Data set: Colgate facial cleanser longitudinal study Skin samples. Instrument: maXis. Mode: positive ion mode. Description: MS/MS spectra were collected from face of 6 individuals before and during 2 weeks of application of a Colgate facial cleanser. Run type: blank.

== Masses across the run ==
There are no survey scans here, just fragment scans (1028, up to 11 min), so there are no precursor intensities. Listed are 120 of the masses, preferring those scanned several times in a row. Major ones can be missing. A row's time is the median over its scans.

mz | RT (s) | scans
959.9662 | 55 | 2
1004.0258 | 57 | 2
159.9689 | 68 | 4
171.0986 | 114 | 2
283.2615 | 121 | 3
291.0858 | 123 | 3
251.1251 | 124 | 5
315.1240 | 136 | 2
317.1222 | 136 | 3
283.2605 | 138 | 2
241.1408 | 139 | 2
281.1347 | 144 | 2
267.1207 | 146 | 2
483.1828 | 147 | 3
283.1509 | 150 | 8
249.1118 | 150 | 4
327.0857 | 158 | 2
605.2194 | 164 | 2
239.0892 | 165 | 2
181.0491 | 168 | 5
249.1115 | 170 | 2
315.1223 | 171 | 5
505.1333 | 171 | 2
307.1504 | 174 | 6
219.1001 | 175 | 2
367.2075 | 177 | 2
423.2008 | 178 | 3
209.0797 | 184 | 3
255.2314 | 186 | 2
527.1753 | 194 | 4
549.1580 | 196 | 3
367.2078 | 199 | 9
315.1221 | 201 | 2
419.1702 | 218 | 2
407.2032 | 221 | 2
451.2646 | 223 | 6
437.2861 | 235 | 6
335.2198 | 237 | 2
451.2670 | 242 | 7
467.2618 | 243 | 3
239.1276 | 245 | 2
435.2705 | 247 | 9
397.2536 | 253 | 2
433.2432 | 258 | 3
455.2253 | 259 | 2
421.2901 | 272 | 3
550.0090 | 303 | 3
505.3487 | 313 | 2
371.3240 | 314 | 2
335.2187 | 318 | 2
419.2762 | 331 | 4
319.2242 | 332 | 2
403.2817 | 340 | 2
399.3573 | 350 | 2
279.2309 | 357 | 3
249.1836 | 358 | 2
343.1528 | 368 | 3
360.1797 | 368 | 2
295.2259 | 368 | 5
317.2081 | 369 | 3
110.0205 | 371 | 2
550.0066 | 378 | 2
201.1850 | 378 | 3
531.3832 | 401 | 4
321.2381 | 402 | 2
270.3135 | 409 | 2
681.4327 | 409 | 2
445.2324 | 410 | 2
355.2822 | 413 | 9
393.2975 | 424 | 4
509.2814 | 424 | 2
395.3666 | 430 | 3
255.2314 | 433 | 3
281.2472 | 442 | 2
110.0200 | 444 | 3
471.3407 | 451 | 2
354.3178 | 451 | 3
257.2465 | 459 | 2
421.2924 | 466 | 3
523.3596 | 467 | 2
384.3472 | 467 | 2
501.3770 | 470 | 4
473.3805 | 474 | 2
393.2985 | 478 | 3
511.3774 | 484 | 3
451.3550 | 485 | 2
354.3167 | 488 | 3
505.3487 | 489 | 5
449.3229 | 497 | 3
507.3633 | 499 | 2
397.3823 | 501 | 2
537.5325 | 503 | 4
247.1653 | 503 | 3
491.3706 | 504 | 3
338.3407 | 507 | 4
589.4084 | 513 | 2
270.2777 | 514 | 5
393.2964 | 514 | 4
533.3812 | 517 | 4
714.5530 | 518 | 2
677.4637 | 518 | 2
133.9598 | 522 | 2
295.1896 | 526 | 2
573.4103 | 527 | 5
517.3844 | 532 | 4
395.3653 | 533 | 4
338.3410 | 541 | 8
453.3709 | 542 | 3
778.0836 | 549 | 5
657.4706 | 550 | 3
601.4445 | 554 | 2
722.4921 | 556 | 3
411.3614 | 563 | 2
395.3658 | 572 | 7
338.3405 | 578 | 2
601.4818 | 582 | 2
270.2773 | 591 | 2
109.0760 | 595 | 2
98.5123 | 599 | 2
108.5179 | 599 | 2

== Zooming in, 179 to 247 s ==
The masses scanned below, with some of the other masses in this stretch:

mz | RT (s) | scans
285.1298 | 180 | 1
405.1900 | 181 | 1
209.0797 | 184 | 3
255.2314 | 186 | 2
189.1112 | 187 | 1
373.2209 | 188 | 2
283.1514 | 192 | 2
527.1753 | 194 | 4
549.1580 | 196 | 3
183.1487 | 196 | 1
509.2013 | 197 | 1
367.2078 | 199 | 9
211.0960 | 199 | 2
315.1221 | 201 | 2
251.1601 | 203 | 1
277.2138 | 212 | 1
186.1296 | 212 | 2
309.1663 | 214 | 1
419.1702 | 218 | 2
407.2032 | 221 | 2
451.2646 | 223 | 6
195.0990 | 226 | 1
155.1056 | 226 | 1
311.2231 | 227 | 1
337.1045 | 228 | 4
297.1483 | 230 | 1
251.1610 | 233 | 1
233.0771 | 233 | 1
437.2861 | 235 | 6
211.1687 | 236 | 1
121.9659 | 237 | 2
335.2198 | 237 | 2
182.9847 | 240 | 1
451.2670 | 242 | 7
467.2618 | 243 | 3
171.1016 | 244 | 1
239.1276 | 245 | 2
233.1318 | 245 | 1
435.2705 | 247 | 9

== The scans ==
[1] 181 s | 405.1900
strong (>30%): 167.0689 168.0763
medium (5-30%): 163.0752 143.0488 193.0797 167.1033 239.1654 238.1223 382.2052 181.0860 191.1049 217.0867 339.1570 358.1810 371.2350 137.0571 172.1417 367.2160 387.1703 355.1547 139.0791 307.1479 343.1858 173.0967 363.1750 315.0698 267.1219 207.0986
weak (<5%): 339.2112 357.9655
The ion is C22H29O7+. Estimated probability 0.97.
Fragment ions:
- 143.0488 = C10H7O+
- 163.0752 = C10H11O2+
- 167.0689 = C9H11O3+
- 173.0967 = C12H13O+
- 181.0860 = C10H13O3+
- 191.1049 = C12H15O2+
- 217.0867 = C13H13O3+
- 239.1654 = C14H23O3+
- 267.1219 = C14H19O5+
- 339.1570 = C21H23O4+
- 355.1547 = C21H23O5+

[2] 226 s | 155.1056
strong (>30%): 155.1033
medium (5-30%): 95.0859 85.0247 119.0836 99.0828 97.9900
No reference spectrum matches. Formula: undetermined. Neutral losses: 2 H2O to 119.0836. Small ions: 95.0859 C7H11+.

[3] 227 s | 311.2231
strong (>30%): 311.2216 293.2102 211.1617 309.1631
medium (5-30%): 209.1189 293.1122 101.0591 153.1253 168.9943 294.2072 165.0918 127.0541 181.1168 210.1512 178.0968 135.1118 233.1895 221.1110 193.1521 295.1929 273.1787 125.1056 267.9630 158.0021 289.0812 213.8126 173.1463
The ion is C18H31O4+. A better scan would help confirm this.

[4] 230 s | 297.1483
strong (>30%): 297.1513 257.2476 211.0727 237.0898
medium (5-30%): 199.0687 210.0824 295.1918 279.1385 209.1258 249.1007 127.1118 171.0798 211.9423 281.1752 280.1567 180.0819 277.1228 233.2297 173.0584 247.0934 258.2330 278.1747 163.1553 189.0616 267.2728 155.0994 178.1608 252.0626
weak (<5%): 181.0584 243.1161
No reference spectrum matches. Formula: undetermined. Neutral losses: H2O to 279.1385.

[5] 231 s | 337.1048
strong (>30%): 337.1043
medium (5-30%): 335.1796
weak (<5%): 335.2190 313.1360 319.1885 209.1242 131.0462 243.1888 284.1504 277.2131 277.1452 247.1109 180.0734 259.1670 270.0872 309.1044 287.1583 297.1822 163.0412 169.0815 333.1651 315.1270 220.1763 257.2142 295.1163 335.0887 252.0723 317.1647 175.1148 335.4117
Ion formula probably C18H18NaO5+. Another ion of the same compound would help confirm this.

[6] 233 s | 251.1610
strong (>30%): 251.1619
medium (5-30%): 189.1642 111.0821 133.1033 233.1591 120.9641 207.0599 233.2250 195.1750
The ion is C13H24NaO3+. A better scan would help confirm this.

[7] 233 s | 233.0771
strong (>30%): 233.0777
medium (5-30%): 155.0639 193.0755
The ion is C11H14NaO4+. A better scan would help confirm this.

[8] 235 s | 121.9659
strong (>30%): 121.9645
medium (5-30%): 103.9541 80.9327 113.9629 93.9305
Reads as inorganic or metal-containing ion. Estimated probability 0.80.

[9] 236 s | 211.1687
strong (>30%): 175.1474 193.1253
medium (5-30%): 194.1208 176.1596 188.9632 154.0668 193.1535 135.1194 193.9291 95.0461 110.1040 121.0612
Ion formula probably C13H23O2+. Some main peaks are unassigned, so the spectrum may be mixed.

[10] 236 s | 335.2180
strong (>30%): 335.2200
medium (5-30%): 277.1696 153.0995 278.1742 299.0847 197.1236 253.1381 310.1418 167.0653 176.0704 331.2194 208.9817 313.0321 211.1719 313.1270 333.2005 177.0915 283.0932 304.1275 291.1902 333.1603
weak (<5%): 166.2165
Ion formula probably C20H31O4+. A better scan would help confirm this. Some main peaks are unassigned, so the spectrum may be mixed.

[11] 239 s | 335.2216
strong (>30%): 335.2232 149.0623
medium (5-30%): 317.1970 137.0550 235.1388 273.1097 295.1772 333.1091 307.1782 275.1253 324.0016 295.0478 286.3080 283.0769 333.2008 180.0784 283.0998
Ion formula probably C20H31O4+. A better scan would help confirm this. Some main peaks are unassigned, so the spectrum may be mixed.

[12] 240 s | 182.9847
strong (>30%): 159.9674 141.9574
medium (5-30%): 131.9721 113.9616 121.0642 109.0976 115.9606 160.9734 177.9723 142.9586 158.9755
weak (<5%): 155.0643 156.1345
Reads as inorganic or metal-containing ion. Estimated probability 0.80.

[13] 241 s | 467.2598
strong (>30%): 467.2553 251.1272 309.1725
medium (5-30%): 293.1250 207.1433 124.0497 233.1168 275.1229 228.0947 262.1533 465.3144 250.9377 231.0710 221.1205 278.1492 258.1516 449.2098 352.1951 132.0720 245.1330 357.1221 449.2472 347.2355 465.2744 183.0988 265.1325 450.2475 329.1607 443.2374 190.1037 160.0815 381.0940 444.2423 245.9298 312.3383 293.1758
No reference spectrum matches. Formula: undetermined. Neutral losses: H2O to 449.2472.

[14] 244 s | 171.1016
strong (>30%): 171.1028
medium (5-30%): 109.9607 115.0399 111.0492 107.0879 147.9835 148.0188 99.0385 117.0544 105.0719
Ion formula probably C9H15O3+. A better scan would help confirm this.

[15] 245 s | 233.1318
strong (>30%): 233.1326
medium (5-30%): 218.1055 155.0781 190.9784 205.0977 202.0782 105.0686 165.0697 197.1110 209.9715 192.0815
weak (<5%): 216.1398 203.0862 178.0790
The ion is C18H17+. A better scan would help confirm this.

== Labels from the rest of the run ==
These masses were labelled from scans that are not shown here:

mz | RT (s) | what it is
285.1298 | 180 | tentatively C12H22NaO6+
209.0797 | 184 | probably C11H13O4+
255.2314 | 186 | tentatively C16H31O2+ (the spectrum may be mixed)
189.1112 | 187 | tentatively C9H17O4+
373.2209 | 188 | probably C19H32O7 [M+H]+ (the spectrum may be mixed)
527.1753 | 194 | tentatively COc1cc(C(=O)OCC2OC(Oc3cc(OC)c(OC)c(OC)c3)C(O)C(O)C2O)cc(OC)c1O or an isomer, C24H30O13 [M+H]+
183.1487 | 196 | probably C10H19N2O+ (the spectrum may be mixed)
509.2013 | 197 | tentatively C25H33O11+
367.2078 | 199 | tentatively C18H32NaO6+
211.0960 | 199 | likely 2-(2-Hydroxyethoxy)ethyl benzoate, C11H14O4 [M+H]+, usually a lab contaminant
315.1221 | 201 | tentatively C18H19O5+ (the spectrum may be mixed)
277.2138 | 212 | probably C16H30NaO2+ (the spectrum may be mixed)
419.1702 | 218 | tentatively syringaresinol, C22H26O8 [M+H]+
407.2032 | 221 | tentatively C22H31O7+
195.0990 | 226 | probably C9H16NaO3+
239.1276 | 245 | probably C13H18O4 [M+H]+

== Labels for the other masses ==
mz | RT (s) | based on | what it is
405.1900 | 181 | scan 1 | C22H29O7+
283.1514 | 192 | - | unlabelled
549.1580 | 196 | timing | probably [M+Na]+ of the molecule that gives 527.1753 (C24H30O13)
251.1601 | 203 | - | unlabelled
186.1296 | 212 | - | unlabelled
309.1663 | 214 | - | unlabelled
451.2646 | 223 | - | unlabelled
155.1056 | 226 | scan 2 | unlabelled
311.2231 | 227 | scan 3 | probably C18H31O4+
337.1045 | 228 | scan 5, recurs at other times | tentatively C18H18NaO5+ (perhaps background, or a peak's tail)
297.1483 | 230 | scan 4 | unlabelled
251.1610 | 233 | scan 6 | probably C13H24NaO3+
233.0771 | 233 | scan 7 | probably C11H14NaO4+
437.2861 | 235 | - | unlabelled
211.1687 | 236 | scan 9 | tentatively C13H23O2+ (the spectrum may be mixed)
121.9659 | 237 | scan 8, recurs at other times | probably an inorganic or metal-containing ion (perhaps background, or a peak's tail)
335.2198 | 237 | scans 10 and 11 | tentatively C20H31O4+ (the spectrum may be mixed)
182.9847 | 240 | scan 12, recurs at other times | probably an inorganic or metal-containing ion (perhaps background, or a peak's tail)
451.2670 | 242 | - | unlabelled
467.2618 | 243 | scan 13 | unlabelled
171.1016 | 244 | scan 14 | tentatively C9H15O3+
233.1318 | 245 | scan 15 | probably C18H17+
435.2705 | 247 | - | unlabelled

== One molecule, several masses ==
- At 194 s, 2 masses probably come from one molecule, tentatively COc1cc(C(=O)OCC2OC(Oc3cc(OC)c(OC)c(OC)c3)C(O)C(O)C2O)cc(OC)c1O or an isomer (C24H30O13): 527.1753 [M+H]+ and 549.1580 [M+Na]+.